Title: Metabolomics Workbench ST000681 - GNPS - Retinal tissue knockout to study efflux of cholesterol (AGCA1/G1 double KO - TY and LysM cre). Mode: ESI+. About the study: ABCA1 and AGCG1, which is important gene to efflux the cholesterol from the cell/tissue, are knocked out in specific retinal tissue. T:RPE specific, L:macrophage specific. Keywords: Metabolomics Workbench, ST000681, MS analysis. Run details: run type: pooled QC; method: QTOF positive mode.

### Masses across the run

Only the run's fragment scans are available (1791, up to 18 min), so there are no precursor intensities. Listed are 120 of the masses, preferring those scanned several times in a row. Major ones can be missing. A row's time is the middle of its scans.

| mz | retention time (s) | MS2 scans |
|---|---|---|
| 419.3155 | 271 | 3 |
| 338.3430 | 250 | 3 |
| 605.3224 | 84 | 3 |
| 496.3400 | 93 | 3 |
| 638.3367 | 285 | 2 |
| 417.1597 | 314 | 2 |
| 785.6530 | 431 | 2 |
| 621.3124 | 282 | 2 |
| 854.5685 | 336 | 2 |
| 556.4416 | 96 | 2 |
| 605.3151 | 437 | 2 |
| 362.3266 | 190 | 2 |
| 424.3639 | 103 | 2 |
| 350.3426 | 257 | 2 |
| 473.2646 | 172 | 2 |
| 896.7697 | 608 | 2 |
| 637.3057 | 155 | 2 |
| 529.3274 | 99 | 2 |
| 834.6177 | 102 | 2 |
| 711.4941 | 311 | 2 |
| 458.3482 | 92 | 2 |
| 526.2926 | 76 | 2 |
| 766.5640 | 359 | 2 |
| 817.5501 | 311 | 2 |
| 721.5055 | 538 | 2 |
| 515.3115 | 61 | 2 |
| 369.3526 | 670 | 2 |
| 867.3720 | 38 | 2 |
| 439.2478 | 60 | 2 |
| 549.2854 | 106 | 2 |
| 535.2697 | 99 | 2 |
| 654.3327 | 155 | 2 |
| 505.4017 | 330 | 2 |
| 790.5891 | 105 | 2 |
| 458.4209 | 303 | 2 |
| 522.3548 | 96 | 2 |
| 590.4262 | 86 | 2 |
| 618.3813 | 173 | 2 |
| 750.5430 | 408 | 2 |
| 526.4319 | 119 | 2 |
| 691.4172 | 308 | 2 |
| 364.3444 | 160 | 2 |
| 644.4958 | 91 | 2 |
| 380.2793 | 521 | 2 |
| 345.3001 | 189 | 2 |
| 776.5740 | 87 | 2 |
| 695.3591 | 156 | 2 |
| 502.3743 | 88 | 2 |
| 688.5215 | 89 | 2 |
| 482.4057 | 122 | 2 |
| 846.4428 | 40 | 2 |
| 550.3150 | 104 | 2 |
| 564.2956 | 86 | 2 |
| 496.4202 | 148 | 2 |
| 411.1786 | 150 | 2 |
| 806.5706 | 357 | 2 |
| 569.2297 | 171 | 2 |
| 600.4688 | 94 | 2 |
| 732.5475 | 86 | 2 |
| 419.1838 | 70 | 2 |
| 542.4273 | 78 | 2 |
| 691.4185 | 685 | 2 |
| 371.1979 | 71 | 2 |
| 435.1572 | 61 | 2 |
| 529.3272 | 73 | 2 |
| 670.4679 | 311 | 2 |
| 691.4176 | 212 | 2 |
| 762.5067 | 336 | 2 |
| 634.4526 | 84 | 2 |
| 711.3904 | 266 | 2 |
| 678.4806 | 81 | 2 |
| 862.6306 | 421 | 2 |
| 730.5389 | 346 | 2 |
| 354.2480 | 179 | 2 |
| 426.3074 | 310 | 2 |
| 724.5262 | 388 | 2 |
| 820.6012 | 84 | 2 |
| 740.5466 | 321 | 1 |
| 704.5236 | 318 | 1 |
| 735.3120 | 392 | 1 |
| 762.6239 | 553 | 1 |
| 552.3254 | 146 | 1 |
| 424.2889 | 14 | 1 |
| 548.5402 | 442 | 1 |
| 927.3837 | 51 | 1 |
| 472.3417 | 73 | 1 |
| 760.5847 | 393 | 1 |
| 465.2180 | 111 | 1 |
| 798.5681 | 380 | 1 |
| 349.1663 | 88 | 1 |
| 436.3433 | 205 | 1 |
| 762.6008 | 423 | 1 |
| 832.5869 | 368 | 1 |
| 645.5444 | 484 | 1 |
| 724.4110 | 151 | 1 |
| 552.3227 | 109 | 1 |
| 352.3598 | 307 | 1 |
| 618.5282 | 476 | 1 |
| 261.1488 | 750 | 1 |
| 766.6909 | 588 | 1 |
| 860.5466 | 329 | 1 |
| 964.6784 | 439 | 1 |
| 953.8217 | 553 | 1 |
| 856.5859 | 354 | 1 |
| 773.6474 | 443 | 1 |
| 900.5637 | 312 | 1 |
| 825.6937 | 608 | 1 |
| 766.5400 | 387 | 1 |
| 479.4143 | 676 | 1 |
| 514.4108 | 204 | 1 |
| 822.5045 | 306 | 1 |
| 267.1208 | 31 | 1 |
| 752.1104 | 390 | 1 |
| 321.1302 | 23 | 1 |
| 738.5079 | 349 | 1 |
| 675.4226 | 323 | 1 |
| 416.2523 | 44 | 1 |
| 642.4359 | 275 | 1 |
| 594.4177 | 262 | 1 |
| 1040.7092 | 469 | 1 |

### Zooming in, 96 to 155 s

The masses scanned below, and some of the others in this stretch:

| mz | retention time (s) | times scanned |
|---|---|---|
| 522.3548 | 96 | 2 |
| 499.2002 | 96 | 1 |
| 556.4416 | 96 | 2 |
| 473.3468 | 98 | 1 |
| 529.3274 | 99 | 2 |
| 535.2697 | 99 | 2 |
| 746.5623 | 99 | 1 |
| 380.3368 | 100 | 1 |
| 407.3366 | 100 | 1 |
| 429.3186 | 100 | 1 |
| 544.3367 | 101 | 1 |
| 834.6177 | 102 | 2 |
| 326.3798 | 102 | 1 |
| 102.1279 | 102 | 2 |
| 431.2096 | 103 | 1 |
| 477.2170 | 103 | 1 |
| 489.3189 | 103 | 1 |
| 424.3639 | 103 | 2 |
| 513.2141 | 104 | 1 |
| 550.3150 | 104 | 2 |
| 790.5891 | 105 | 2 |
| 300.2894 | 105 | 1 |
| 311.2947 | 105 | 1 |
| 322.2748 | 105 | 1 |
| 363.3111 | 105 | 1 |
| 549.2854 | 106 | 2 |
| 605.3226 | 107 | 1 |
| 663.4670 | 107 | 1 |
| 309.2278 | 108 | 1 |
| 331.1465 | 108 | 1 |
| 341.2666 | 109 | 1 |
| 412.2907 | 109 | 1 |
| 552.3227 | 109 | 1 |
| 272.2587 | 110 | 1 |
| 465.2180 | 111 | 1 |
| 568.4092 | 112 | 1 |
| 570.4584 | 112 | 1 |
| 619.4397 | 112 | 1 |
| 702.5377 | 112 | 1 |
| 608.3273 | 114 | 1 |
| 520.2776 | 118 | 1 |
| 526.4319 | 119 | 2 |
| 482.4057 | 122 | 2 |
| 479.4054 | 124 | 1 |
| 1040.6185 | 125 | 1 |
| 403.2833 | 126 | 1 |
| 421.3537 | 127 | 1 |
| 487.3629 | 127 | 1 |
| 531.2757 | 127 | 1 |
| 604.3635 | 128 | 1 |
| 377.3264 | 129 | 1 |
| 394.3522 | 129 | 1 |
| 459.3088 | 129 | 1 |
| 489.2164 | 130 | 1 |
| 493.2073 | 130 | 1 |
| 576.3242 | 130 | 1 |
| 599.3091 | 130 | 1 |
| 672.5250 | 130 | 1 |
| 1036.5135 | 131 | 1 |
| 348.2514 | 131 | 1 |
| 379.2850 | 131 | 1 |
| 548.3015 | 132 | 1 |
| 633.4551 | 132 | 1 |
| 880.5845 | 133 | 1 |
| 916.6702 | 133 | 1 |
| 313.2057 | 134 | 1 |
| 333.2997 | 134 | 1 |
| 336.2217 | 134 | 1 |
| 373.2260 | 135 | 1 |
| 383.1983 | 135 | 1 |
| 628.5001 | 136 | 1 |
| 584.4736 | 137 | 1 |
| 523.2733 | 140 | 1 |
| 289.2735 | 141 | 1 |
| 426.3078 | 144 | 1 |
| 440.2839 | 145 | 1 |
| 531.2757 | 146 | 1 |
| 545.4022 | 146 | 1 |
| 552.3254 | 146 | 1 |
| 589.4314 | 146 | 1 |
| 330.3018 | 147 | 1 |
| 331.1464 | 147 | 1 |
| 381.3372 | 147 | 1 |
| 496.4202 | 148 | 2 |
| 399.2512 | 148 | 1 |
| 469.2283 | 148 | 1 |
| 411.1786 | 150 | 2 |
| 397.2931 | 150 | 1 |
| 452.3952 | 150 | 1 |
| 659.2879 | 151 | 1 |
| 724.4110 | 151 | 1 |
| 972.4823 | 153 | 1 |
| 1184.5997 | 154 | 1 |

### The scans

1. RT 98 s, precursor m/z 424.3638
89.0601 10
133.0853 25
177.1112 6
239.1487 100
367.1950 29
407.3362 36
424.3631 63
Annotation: [M+NH4]+ of C22H46O6; probably Laureth-5, CCCCCCCCCCCCOCCOCCOCCOCCOCCO or a near isomer. Likely class: Organooxygen compounds.
Annotated peaks: m/z 424.3631 precursor; m/z 407.3362 C22H47O6+; m/z 239.1487 C10H23O6+

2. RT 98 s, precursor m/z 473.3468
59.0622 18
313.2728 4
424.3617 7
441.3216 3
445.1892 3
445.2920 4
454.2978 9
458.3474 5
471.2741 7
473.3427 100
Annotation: The ion is C24H50NaO7+. Another ion of the same compound would help confirm this.

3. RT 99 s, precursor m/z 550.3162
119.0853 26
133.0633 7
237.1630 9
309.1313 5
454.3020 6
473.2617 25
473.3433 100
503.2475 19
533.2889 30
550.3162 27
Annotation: The ion is best explained as C23H45ClN7O6+.
Annotated peaks: m/z 550.3162 precursor; m/z 533.2889 C23H42ClN6O6+; m/z 473.3433 C22H45N6O5+; m/z 473.2617 C21H38ClN6O4+; m/z 309.1313 C11H22ClN4O4+; m/z 119.0853 C9H11+

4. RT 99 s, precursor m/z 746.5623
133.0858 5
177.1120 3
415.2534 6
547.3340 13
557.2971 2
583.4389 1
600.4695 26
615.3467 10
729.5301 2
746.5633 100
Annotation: Ion C37H80NO13+, likely [M+NH4]+ of C37H76O13; structure open.

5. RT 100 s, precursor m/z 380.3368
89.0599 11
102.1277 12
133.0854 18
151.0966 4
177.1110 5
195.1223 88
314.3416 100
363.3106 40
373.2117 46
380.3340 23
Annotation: The ion is C20H46NO5+. Likely class: Organooxygen compounds.
Annotated peaks: m/z 380.3340 precursor; m/z 363.3106 C20H43O5+; m/z 195.1223 C8H19O5+

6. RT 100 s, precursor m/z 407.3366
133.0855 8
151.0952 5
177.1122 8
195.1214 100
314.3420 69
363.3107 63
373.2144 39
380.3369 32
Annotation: Comes out with scan 1, and together they fit one molecule, C22H46O6, as [M+NH4]+ there and [M+H]+ here. The ion is then C22H47O6+.
Annotated peaks: m/z 363.3107 C20H43O5+; m/z 195.1214 C8H19O5+; m/z 151.0952 C6H15O4+

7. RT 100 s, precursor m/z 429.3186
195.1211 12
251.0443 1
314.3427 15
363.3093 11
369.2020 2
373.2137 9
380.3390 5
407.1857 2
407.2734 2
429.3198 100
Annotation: Elutes with scan 1, and together they fit one molecule, C22H46O6, as [M+NH4]+ there and [M+Na]+ here. The ion is then C22H46NaO6+.

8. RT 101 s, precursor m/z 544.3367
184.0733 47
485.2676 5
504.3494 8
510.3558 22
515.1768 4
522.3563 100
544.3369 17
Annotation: The ion is C26H52NNaO7P+. Some main peaks are unassigned, so the spectrum may be mixed.

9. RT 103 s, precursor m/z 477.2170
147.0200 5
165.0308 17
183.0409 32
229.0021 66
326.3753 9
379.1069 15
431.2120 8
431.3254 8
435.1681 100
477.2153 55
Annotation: Best ion formula, uncertain: C22H39O7P2+.
Annotated peaks: m/z 477.2153 precursor; m/z 435.1681 C19H33O7P2+; m/z 431.2120 C21H37O5P2+; m/z 379.1069 C15H25O7P2+; m/z 229.0021 C5H11O6P2+; m/z 165.0308 C5H10O4P+; m/z 147.0200 C5H8O3P+

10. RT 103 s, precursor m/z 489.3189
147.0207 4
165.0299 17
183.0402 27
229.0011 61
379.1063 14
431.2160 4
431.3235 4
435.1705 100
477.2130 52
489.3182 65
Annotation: Best ion formula, uncertain: C24H50KO7+. Another ion of the same compound would help confirm this. Some main peaks are unassigned, so the spectrum may be mixed.

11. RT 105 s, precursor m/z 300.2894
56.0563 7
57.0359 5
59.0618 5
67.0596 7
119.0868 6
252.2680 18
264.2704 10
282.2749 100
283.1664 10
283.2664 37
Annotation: Ion C18H38NO2+, likely [M+H]+ of C18H37NO2; structure open.

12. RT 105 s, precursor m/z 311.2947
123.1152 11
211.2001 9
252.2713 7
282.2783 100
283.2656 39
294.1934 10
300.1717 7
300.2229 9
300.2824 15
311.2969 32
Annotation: Best ion formula, uncertain: C20H39O2+. Some main peaks are unassigned, so the spectrum may be mixed.

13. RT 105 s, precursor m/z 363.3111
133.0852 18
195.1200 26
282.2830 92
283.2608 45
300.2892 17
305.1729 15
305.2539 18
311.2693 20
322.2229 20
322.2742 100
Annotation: The ion is C20H43O5+. This scan alone may not settle the call.

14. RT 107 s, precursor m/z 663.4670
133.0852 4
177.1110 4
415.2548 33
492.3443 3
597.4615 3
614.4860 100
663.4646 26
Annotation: Best ion formula, uncertain: C33H68NaO11+. Another ion of the same compound would help confirm this. Some main peaks are unassigned, so the spectrum may be mixed.

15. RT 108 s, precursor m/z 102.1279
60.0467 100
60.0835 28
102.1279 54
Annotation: Best ion formula, uncertain: C6H16N+. Some main peaks are unassigned, so the spectrum may be mixed.

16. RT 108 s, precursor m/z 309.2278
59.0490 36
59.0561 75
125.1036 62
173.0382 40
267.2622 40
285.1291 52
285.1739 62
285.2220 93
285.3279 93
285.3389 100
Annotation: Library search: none. No formula scored well. Fragments with one fitting formula: 59.0490 C3H7O+.

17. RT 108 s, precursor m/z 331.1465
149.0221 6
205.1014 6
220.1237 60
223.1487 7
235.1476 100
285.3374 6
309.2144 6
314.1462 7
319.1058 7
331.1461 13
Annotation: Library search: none. Candidate ion formulas, none certain: C18H20FN2O3+, score 0.55; C18H23N2O2S+, score 0.13. If right, neutral C18H19FN2O3, [M+H]+. Under C18H20FN2O3+: fragments: 235.1476 C15H20FO+, 149.0221 C8H5O3+.

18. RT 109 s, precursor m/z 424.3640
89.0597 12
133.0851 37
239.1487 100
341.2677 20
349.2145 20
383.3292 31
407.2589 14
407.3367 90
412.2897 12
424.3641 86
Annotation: [M+NH4]+ of C22H46O6; probably Laureth-5, CCCCCCCCCCCCOCCOCCOCCOCCOCCO or a near isomer. Likely class: Organooxygen compounds.
Annotated peaks: m/z 424.3641 precursor; m/z 407.3367 C22H47O6+; m/z 239.1487 C10H23O6+

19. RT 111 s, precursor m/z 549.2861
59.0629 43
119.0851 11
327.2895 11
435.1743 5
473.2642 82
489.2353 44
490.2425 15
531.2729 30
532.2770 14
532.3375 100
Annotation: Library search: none. No formula scored well. Precursor loses H2O to 531.2729. Fragments with one fitting formula: 119.0851 C9H11+.

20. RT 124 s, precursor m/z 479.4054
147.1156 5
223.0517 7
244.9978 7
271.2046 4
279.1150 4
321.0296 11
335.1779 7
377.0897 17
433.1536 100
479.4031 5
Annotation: Best ion formula, uncertain: C25H55N2O6+. Another ion of the same compound would help confirm this. Some main peaks are unassigned, so the spectrum may be mixed.

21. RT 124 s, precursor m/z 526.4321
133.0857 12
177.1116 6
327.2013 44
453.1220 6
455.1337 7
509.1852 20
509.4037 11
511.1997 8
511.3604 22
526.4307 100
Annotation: Ion C27H60NO8+, likely [M+NH4]+ of C27H56O8; structure open. This scan alone may not settle the call.
Candidates for C27H56O8 [M+NH4]+, with the chance of each: CCCCCCCCCCCCCOCCOCCOCCOCCOCCOCCOCCO (22%); CC(C)CCCCCCCCCCOCCOCCOCCOCCOCCOCCOCCO (7%); other (71%)
Annotated peaks: m/z 526.4307 precursor; m/z 509.4037 C27H57O8+; m/z 327.2013 C14H31O8+

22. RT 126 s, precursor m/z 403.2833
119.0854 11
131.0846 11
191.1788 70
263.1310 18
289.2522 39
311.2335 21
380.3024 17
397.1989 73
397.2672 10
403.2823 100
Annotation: Best ion formula, uncertain: C25H39O4+.

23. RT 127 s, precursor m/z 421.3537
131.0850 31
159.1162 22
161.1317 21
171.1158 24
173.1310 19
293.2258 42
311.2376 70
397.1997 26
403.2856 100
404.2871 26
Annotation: Best ion formula, uncertain: C23H49O6+. This scan alone may not settle the call.

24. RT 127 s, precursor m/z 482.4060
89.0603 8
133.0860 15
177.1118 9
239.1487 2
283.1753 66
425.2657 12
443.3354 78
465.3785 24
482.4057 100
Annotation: Ion C25H56NO7+, likely [M+NH4]+ of C25H52O7; structure open. Likely class: Organooxygen compounds.
Candidates for C25H52O7 [M+NH4]+, with the chance of each: CCCCCCCCCCCCCOCCOCCOCCOCCOCCOCCO (20%); CCCCCCCCCCCC(C)OCCOCCOCCOCCOCCOCCO (in silico) (9%); other (71%)
Annotated peaks: m/z 482.4057 precursor; m/z 465.3785 C25H53O7+; m/z 283.1753 C12H27O7+

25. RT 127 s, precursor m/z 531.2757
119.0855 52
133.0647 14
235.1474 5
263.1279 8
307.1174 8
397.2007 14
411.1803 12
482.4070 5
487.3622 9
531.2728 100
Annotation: Best ion formula, uncertain: C33H39O6+. Another ion of the same compound would help confirm this.
Annotated peaks: m/z 531.2728 precursor; m/z 411.1803 C24H27O6+; m/z 397.2007 C24H29O5+; m/z 307.1174 C16H19O6+; m/z 263.1279 C15H19O4+; m/z 235.1474 C18H19+; m/z 133.0647 C9H9O+; m/z 119.0855 C9H11+

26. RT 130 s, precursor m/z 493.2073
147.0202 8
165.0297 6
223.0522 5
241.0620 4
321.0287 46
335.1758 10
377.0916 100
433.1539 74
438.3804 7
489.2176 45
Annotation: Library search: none. Candidate ion formulas, none certain: C26H29N4O6+, score 0.17.

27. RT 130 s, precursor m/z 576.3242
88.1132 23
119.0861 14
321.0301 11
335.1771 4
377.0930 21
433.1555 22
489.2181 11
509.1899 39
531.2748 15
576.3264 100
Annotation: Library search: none. No formula scored well. Fragments with one fitting formula: 119.0861 C9H11+, 88.1132 C5H14N+.

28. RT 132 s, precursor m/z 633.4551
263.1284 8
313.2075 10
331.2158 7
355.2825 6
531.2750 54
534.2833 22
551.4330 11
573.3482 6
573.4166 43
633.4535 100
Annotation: Best ion formula, uncertain: C32H66NaO10+. Another ion of the same compound would help confirm this.

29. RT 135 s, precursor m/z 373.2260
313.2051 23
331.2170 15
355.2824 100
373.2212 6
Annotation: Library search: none. No formula scored well. Precursor loses C2H2O to 331.2170, C2H4O2 to 313.2051.

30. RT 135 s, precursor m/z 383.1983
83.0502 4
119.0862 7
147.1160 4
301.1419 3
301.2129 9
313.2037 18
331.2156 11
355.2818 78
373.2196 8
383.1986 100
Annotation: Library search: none. No formula scored well. Fragments with one fitting formula: 119.0862 C9H11+, 83.0502 C5H7O+.

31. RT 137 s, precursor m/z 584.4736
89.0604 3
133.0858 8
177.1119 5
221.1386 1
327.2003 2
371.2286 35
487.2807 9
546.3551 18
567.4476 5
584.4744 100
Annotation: [M+NH4]+ of C30H62O9; a weak lead is CCCCCCCCCCCCCCOCCOCCOCCOCCOCCOCCOCCOCCO or something close to it. Likely class: Organooxygen compounds.
Candidates for C30H62O9 [M+NH4]+, with the chance of each: CCCCCCCCCCCCCCOCCOCCOCCOCCOCCOCCOCCOCCO (42%); CCCCCCCCCCCCC(C)OCCOCCOCCOCCOCCOCCOCCOCCO (in silico) (5%); other (53%)
Annotated peaks: m/z 584.4744 precursor; m/z 567.4476 C30H63O9+; m/z 371.2286 C16H35O9+; m/z 327.2003 C14H31O8+; m/z 177.1119 C8H17O4+; m/z 133.0858 C6H13O3+; m/z 89.0604 C4H9O2+

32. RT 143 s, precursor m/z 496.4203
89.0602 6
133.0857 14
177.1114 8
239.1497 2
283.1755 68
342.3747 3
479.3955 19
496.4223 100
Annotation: Ion C26H58NO7+, likely [M+NH4]+ of C26H54O7; structure open. Likely class: Organooxygen compounds.
Annotated peaks: m/z 496.4223 precursor; m/z 479.3955 C26H55O7+; m/z 342.3747 C22H48NO+; m/z 283.1755 C12H27O7+

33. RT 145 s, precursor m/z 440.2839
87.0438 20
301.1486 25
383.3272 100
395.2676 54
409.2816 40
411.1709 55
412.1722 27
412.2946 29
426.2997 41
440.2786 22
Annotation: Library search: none. No formula scored well. Fragments with one fitting formula: 87.0438 C4H7O2+.

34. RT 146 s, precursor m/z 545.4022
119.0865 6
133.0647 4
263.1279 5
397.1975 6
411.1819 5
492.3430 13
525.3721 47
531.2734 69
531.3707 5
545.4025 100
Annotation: Best ion formula, uncertain: C28H58NaO8+. Another ion of the same compound would help confirm this.

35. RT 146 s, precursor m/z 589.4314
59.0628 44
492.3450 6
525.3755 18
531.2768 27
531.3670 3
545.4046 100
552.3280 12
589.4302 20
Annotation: Best ion formula, uncertain: C30H62NaO9+. Another ion of the same compound would help confirm this.

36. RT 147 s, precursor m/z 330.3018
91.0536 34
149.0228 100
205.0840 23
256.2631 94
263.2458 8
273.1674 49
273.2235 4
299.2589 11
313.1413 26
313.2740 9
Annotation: Best ion formula, uncertain: C19H40NO3+.

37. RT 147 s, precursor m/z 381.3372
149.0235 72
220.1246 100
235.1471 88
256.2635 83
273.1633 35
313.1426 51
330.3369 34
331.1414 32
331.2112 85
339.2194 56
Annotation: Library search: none. No formula scored well.

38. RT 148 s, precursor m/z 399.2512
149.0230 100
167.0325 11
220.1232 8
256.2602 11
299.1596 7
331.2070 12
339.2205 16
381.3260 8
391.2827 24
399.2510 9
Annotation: Best ion formula, uncertain: C18H40O7P+. This spectrum alone may not be enough to confirm it.

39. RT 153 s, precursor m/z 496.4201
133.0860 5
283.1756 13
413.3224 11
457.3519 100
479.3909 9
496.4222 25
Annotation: Ion C26H58NO7+, likely [M+NH4]+ of C26H54O7; structure open. Some main peaks are unassigned, so the spectrum may be mixed.

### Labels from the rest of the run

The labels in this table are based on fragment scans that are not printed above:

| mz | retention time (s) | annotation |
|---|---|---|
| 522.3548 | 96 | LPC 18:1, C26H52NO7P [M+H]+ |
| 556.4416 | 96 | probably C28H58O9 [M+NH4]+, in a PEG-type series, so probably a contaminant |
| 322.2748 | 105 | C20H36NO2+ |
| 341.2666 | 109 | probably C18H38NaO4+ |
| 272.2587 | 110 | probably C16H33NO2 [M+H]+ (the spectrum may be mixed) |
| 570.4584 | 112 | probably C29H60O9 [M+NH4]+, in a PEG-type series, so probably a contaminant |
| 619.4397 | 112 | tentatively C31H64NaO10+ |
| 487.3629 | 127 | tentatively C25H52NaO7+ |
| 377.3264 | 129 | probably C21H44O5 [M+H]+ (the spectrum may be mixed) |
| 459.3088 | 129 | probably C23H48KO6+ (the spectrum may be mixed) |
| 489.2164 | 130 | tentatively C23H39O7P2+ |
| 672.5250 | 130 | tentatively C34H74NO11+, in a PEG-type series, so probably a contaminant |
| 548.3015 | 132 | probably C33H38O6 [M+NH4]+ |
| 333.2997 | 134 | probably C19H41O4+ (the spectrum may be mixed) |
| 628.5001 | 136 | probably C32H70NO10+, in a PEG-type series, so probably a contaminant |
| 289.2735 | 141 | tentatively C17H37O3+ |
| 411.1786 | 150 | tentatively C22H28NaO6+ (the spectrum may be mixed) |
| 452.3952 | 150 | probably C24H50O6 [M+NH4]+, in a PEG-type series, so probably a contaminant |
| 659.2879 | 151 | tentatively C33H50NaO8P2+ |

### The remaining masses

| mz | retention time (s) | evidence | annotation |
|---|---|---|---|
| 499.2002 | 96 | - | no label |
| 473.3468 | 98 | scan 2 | probably C24H50NaO7+ |
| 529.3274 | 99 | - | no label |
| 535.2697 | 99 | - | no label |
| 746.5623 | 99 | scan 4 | probably C37H76O13 [M+NH4]+ |
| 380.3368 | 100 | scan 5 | C20H46NO5+, in a PEG-type series, so probably a contaminant |
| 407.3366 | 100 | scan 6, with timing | probably [M+H]+ of the molecule that gives 424.3639 (likely Laureth-5 or an isomer), usually a lab contaminant |
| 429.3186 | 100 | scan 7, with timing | probably [M+Na]+ of the molecule that gives 424.3639 (likely Laureth-5 or an isomer), usually a lab contaminant |
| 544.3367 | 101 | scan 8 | probably C26H52NNaO7P+ (the spectrum may be mixed) |
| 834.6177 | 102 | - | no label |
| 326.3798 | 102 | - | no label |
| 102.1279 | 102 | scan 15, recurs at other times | tentatively C6H16N+ (the spectrum may be mixed) (perhaps background, or a peak's tail) |
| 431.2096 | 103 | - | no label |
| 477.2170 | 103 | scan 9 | tentatively C22H39O7P2+ |
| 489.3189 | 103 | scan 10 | tentatively C24H50KO7+ (the spectrum may be mixed) |
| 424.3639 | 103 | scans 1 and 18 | likely Laureth-5 or an isomer, C22H46O6 [M+NH4]+, usually a lab contaminant |
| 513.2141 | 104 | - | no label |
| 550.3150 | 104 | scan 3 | C23H45ClN7O6+ |
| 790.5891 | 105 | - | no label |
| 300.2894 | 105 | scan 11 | probably C18H37NO2 [M+H]+ |
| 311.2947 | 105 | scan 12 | tentatively C20H39O2+ (the spectrum may be mixed) |
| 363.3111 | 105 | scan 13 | probably C20H43O5+ |
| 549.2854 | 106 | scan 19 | no label |
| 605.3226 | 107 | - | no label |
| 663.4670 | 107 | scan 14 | tentatively C33H68NaO11+ (the spectrum may be mixed) |
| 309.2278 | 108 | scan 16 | no label |
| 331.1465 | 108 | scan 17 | no label |
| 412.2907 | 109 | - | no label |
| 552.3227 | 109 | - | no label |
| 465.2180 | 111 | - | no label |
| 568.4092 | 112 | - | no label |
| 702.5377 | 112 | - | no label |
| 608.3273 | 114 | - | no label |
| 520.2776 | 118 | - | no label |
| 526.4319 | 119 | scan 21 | probably C27H56O8 [M+NH4]+, in a PEG-type series, so probably a contaminant |
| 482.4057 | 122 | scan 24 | probably C25H52O7 [M+NH4]+, in a PEG-type series, so probably a contaminant |
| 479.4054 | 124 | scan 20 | tentatively C25H55N2O6+ (the spectrum may be mixed) |
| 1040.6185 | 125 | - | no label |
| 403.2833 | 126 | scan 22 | tentatively C25H39O4+ |
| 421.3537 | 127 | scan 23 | tentatively C23H49O6+ |
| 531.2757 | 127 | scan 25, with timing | probably [M+H]+ of the molecule that gives 548.3015 (C33H38O6) |
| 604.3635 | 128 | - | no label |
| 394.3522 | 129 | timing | probably [M+NH4]+ of the molecule that gives 377.3264 (C21H44O5) |
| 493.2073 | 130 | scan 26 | no label |
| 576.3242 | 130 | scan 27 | no label |
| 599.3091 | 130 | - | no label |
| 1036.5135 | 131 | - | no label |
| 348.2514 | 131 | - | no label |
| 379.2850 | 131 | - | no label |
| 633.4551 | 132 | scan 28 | tentatively C32H66NaO10+, in a PEG-type series, so probably a contaminant |
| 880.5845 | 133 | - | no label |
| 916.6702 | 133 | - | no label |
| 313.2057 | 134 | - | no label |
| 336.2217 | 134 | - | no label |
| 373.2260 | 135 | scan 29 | no label |
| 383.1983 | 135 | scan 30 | no label |
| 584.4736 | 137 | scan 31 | tentatively CCCCCCCCCCCCCCOCCOCCOCCOCCOCCOCCOCCOCCO or an isomer, C30H62O9 [M+NH4]+, usually a lab contaminant |
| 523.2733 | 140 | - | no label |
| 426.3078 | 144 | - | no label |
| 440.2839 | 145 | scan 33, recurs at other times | no label (perhaps background, or a peak's tail) |
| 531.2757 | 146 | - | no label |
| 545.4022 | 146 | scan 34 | tentatively C28H58NaO8+, in a PEG-type series, so probably a contaminant |
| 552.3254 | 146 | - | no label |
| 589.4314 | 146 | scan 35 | tentatively C30H62NaO9+, in a PEG-type series, so probably a contaminant |
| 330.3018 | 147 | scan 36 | tentatively C19H40NO3+ |
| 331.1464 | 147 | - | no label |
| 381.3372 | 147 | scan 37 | no label |
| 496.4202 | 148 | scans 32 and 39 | probably C26H54O7 [M+NH4]+, in a PEG-type series, so probably a contaminant |
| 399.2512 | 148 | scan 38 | tentatively C18H40O7P+ |
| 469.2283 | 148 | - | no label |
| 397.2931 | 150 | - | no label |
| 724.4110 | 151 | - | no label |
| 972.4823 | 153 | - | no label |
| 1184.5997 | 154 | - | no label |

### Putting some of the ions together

- At 103 s, 3 masses probably come from one molecule, likely Laureth-5 or an isomer (C22H46O6), usually a lab contaminant: 424.3639 [M+NH4]+, 407.3366 [M+H]+ and 429.3186 [M+Na]+.
- At 129 s, 2 masses probably come from one molecule, C21H44O5: 377.3264 [M+H]+ and 394.3522 [M+NH4]+.
- At 132 s, 2 masses probably come from one molecule, C33H38O6: 548.3015 [M+NH4]+ and 531.2757 [M+H]+.